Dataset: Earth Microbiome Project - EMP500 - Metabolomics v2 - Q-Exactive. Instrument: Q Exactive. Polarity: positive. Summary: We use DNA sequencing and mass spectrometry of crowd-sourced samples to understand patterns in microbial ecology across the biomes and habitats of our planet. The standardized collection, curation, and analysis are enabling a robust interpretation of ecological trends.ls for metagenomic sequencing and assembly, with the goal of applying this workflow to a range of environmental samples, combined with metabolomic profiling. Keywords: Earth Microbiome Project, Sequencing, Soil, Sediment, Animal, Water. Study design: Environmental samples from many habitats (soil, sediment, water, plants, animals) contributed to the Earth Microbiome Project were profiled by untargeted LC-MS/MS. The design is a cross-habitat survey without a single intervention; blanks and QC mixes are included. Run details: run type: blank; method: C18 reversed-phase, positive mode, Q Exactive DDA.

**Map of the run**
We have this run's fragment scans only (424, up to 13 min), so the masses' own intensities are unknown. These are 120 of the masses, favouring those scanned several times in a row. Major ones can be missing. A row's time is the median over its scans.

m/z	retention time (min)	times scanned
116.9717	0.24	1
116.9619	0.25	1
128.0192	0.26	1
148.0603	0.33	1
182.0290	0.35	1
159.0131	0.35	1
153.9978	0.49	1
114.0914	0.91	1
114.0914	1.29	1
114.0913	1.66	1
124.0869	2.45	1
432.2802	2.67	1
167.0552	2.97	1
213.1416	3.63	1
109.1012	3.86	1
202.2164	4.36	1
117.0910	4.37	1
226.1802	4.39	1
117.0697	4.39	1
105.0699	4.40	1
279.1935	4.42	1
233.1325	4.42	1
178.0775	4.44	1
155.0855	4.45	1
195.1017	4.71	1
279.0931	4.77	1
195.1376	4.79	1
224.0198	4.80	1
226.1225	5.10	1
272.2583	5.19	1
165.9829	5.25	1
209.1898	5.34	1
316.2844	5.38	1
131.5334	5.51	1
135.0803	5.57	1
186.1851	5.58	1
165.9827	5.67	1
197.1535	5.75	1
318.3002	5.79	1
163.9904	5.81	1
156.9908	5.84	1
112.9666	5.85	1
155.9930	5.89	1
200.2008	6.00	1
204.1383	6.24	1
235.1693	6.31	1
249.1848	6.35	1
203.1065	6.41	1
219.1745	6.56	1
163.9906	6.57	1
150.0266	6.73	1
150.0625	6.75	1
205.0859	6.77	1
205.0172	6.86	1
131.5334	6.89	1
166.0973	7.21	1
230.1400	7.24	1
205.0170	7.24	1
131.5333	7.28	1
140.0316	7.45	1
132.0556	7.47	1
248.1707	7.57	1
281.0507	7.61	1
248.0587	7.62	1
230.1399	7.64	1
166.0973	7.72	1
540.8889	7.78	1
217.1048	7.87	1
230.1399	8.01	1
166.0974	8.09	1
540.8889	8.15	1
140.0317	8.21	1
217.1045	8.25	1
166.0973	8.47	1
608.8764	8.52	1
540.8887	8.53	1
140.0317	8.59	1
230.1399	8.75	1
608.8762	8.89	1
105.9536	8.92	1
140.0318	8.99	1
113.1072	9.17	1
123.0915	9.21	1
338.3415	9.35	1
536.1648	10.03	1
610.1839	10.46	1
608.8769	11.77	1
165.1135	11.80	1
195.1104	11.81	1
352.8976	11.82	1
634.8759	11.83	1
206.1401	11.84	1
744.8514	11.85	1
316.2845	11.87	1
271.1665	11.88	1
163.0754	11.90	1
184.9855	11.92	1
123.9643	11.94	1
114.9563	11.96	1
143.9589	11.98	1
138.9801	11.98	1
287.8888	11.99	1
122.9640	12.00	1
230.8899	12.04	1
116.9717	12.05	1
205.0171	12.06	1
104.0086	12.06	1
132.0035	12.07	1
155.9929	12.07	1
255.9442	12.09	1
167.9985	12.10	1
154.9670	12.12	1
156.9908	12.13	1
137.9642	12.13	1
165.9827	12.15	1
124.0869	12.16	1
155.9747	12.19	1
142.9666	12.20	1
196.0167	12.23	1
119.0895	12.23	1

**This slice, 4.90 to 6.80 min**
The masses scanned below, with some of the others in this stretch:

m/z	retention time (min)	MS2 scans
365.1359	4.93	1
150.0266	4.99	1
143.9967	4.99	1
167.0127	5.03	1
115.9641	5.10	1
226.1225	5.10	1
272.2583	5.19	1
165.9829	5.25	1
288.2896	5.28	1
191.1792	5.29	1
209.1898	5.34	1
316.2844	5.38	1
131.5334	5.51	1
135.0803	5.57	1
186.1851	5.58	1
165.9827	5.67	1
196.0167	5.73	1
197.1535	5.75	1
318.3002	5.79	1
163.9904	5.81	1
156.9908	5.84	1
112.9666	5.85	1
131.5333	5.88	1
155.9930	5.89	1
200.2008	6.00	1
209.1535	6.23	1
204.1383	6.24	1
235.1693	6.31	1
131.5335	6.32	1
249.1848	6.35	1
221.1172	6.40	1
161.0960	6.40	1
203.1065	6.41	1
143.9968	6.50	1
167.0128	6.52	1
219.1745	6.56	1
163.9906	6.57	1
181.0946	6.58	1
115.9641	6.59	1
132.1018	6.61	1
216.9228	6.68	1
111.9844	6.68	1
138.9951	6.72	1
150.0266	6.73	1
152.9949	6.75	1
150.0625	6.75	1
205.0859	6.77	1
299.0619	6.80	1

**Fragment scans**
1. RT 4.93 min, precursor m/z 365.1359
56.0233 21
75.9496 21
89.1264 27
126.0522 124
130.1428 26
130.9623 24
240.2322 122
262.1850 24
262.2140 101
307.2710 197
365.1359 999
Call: Ion formula C20H22NaO5+; adduct and structure open. This ion alone may not settle the call.

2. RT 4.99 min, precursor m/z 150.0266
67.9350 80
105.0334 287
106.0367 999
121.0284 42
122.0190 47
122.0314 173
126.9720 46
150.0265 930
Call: Mass differences fit CO to 122.0314, CO2 to 106.0367. Formula: undetermined. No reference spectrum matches.

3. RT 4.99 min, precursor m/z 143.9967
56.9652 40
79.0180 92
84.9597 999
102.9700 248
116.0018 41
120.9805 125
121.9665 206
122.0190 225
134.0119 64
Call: Likely inorganic or metal-containing ion. Estimated probability 0.80.

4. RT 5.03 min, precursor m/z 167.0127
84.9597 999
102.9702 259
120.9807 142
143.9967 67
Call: Likely inorganic or metal-containing ion. Estimated probability 0.80.

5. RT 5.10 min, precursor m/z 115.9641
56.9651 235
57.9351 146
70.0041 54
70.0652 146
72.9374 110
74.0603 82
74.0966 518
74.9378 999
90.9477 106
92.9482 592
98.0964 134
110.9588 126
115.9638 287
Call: Likely inorganic or metal-containing ion. Estimated probability 0.80.

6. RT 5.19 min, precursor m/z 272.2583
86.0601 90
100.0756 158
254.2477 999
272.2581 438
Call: Likely formula C16H33NO2 ([M+H]+, ion C16H34NO2+). Estimated probability 0.81.
Peaks:
  m/z 272.2581 C16H34NO2+ (precursor)
  m/z 254.2477 C16H32NO+ loss of H2O
  m/z 100.0756 C5H10NO+
  m/z 86.0601 C4H8NO+
Candidates for C16H33NO2 [M+H]+, with the chance of each:
  0.11 CCCCCCCCCCCCN1CCOC(O)C1 (in silico)
  0.89 something else

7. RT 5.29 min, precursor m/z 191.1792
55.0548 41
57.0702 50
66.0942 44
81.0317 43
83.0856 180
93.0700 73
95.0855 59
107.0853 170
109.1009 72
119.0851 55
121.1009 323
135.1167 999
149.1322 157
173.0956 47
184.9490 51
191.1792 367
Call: Ion formula C14H23+; adduct and structure open. Estimated probability 1.00.
Peaks:
  m/z 191.1792 C14H23+ (precursor)
  m/z 149.1322 C11H17+ loss of C3H6
  m/z 135.1167 C10H15+ loss of C4H8
  m/z 121.1009 C9H13+ loss of C5H10
  m/z 119.0851 C9H11+ loss of C5H12
  m/z 109.1009 C8H13+ loss of C6H10
  m/z 107.0853 C8H11+ loss of C6H12
  m/z 95.0855 C7H11+ loss of C7H12
  m/z 93.0700 C7H9+ loss of C7H14
  m/z 83.0856 C6H11+
  m/z 57.0702 C4H9+
  m/z 55.0548 C4H7+

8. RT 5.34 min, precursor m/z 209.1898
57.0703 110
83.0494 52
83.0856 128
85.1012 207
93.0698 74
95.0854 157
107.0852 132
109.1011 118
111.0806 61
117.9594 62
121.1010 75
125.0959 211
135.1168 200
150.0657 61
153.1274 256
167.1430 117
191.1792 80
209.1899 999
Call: Ion formula C14H25O+; adduct and structure open. Estimated probability 1.00.
Peaks:
  m/z 209.1899 C14H25O+ (precursor)
  m/z 191.1792 C14H23+ loss of H2O
  m/z 167.1430 C11H19O+ loss of C3H6
  m/z 153.1274 C10H17O+ loss of C4H8
  m/z 135.1168 C10H15+ loss of C4H10O
  m/z 125.0959 C8H13O+ loss of C6H12
  m/z 121.1010 C9H13+ loss of C5H12O
  m/z 111.0806 C7H11O+ loss of C7H14
  m/z 109.1011 C8H13+
  m/z 107.0852 C8H11+
  m/z 95.0854 C7H11+
  m/z 93.0698 C7H9+
  m/z 85.1012 C6H13+
  m/z 83.0856 C6H11+
  m/z 83.0494 C5H7O+
  m/z 57.0703 C4H9+

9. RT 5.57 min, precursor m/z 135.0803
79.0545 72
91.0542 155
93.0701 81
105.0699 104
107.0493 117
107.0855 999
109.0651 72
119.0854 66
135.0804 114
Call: Ion formula C9H11O+; adduct and structure open. Estimated probability 1.00.
Peaks:
  m/z 135.0804 C9H11O+ (precursor)
  m/z 109.0651 C7H9O+ loss of C2H2
  m/z 107.0855 C8H11+ loss of CO
  m/z 107.0493 C7H7O+ loss of C2H4
  m/z 105.0699 C8H9+ loss of CH2O
  m/z 93.0701 C7H9+ loss of C2H2O
  m/z 91.0542 C7H7+ loss of C2H4O
  m/z 79.0545 C6H7+ loss of C3H4O

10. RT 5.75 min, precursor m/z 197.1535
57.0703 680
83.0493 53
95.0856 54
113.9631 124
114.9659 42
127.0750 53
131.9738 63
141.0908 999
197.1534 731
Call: Likely formula C12H20O2 ([M+H]+, ion C12H21O2+). Estimated probability 0.96.
Peaks:
  m/z 197.1534 C12H21O2+ (precursor)
  m/z 141.0908 C8H13O2+ loss of C4H8
  m/z 127.0750 C7H11O2+ loss of C5H10
  m/z 95.0856 C7H11+
  m/z 83.0493 C5H7O+
  m/z 57.0703 C4H9+
Candidates for C12H20O2 [M+H]+, with the chance of each:
  0.44 2-tert-butyl-5,5-dimethylcyclohexane-1,3-dione, CC1(C)CC(=O)C(C(C)(C)C)C(=O)C1
  0.06 5,5-dimethyl-3-(2-methylpropoxy)cyclohex-2-en-1-one, CC(C)COC1=CC(=O)CC(C)(C)C1
  0.50 something else

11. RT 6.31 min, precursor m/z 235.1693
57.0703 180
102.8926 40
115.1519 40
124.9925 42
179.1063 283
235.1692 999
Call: Likely formula C15H22O2 ([M+H]+, ion C15H23O2+). Estimated probability 0.91.
Peaks:
  m/z 235.1692 C15H23O2+ (precursor)
  m/z 179.1063 C11H15O2+ loss of C4H8
  m/z 57.0703 C4H9+

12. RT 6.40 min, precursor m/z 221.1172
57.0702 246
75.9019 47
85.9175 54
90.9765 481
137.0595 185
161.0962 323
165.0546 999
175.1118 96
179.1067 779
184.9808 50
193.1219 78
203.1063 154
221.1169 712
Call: Ion formula C13H17O3+; adduct and structure open. Estimated probability 1.00.
Peaks:
  m/z 221.1169 C13H17O3+ (precursor)
  m/z 203.1063 C13H15O2+ loss of H2O
  m/z 193.1219 C12H17O2+ loss of CO
  m/z 179.1067 C11H15O2+ loss of C2H2O
  m/z 175.1118 C12H15O+ loss of CH2O2
  m/z 165.0546 C9H9O3+ loss of C4H8
  m/z 161.0962 C11H13O+ loss of C2H4O2
  m/z 137.0595 C8H9O2+ loss of C5H8O
  m/z 57.0702 C4H9+

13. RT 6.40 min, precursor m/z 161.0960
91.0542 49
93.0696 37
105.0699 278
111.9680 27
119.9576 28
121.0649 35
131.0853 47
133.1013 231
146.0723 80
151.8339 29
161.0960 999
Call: Ion formula C11H13O+; adduct and structure open. Estimated probability 1.00.
Peaks:
  m/z 161.0960 C11H13O+ (precursor)
  m/z 146.0723 C10H10O+•
  m/z 133.1013 C10H13+ loss of CO
  m/z 131.0853 C10H11+ loss of CH2O
  m/z 121.0649 C8H9O+ loss of C3H4
  m/z 105.0699 C8H9+ loss of C3H4O
  m/z 93.0696 C7H9+ loss of C4H4O
  m/z 91.0542 C7H7+ loss of C4H6O

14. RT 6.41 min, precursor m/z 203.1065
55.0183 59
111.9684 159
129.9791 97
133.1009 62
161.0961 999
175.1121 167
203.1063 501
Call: Ion formula C13H15O2+; adduct and structure open. Estimated probability 1.00.
Peaks:
  m/z 203.1063 C13H15O2+ (precursor)
  m/z 175.1121 C12H15O+ loss of CO
  m/z 161.0961 C11H13O+ loss of C2H2O
  m/z 133.1009 C10H13+ loss of C3H2O2
  m/z 55.0183 C3H3O+

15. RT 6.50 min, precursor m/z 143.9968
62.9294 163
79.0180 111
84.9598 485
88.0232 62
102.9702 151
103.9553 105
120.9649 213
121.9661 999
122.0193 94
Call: Likely inorganic or metal-containing ion. This scan alone may not settle the call. Estimated probability 0.78.

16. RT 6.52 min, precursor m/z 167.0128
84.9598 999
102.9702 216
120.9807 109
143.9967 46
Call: Likely inorganic or metal-containing ion. Estimated probability 0.80.

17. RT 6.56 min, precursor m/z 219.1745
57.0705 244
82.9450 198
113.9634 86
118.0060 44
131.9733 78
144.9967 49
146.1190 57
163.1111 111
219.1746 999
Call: Likely formula C15H22O ([M+H]+, ion C15H23O+).

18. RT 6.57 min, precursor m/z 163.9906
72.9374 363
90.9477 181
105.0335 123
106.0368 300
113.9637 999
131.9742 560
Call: Likely inorganic or metal-containing ion. Estimated probability 0.80.

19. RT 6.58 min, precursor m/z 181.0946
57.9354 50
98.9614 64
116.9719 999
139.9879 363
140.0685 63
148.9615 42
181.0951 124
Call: Ion formula probably C7H14N2NaO2+. Some main peaks are unassigned, so the spectrum may be mixed.

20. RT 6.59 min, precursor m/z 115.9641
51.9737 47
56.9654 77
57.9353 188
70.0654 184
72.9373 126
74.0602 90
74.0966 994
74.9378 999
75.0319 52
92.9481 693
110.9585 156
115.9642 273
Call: Likely inorganic or metal-containing ion. Estimated probability 0.80.

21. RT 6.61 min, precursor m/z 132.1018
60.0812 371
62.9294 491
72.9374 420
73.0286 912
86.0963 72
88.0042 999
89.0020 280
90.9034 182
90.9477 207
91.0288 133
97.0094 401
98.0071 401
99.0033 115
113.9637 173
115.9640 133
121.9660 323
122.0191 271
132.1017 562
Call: Ion formula C6H14NO2+; adduct and structure open. Some main peaks are unassigned, so the spectrum may be mixed.

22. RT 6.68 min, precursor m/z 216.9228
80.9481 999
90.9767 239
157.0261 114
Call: Probably not a sample metabolite as such: salt cluster ion, C2H2O4ClNa4+. Estimated probability 0.97.

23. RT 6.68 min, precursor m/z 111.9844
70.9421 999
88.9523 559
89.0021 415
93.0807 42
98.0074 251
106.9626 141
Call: Likely inorganic or metal-containing ion. Estimated probability 0.80.

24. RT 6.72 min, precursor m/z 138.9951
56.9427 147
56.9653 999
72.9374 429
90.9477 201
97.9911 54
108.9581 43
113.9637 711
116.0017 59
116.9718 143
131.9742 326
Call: Likely inorganic or metal-containing ion. Estimated probability 0.80.

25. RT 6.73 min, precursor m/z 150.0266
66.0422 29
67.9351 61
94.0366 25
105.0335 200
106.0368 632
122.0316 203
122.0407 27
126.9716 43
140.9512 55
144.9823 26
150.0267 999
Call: Mass differences fit CO to 122.0316, CO2 to 106.0368. Formula: undetermined. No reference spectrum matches.

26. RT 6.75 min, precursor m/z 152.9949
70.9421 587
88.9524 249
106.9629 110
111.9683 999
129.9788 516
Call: Likely inorganic or metal-containing ion. Estimated probability 0.80.

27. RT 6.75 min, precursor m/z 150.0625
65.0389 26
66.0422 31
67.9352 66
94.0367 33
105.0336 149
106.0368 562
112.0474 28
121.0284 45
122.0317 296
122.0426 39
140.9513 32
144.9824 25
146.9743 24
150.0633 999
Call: Ion formula probably C9H9O2+. The selected precursor is its M+1 isotope peak.

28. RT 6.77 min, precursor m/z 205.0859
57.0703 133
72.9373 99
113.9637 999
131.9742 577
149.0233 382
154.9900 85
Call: Ion formula C12H13O3+; adduct and structure open. This scan alone may not settle the call. Some main peaks are unassigned, so the spectrum may be mixed.

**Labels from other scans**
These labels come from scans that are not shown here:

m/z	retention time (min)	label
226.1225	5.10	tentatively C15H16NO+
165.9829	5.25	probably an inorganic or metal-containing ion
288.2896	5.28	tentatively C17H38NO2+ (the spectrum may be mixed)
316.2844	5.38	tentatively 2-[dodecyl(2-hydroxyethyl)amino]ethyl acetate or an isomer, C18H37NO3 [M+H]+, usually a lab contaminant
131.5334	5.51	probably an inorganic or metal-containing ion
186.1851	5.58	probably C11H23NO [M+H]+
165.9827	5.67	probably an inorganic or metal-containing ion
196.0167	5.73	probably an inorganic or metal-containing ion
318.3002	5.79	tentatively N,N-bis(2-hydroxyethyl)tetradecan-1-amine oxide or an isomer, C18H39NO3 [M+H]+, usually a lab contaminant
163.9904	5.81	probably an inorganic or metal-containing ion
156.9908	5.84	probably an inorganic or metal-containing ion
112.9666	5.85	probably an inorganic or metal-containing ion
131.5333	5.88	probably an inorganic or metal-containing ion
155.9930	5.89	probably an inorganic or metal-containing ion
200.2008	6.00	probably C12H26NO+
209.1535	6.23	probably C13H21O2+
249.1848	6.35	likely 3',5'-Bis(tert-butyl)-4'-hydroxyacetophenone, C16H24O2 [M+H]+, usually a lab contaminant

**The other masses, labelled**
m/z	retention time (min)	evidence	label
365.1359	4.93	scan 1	probably C20H22NaO5+
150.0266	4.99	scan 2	unlabelled
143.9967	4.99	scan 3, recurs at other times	probably an inorganic or metal-containing ion (perhaps background, or a peak's tail)
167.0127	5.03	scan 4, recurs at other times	probably an inorganic or metal-containing ion (perhaps background, or a peak's tail)
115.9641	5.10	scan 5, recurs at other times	probably an inorganic or metal-containing ion (perhaps background, or a peak's tail)
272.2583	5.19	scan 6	probably C16H33NO2 [M+H]+
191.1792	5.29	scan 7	C14H23+
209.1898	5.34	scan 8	C14H25O+
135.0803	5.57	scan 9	C9H11O+
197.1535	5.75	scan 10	probably C12H20O2 [M+H]+
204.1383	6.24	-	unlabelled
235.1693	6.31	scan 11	probably C15H22O2 [M+H]+
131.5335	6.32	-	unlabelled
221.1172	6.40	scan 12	C13H17O3+
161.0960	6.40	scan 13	C11H13O+
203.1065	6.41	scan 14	C13H15O2+
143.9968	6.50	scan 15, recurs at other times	probably an inorganic or metal-containing ion (perhaps background, or a peak's tail)
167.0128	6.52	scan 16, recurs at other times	probably an inorganic or metal-containing ion (perhaps background, or a peak's tail)
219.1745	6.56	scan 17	probably C15H22O [M+H]+
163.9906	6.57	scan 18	probably an inorganic or metal-containing ion
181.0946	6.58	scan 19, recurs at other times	tentatively C7H14N2NaO2+ (the spectrum may be mixed) (perhaps background, or a peak's tail)
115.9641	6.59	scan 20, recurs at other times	probably an inorganic or metal-containing ion (perhaps background, or a peak's tail)
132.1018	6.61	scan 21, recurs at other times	probably C6H14NO2+ (the spectrum may be mixed) (perhaps background, or a peak's tail)
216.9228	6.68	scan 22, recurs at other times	probably a salt cluster ion (perhaps background, or a peak's tail)
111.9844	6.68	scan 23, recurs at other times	probably an inorganic or metal-containing ion (perhaps background, or a peak's tail)
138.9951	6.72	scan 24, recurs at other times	probably an inorganic or metal-containing ion (perhaps background, or a peak's tail)
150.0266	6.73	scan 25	unlabelled
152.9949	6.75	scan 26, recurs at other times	probably an inorganic or metal-containing ion (perhaps background, or a peak's tail)
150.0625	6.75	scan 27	perhaps an isotope peak of C9H9O2+
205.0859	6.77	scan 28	probably C12H13O3+ (the spectrum may be mixed)
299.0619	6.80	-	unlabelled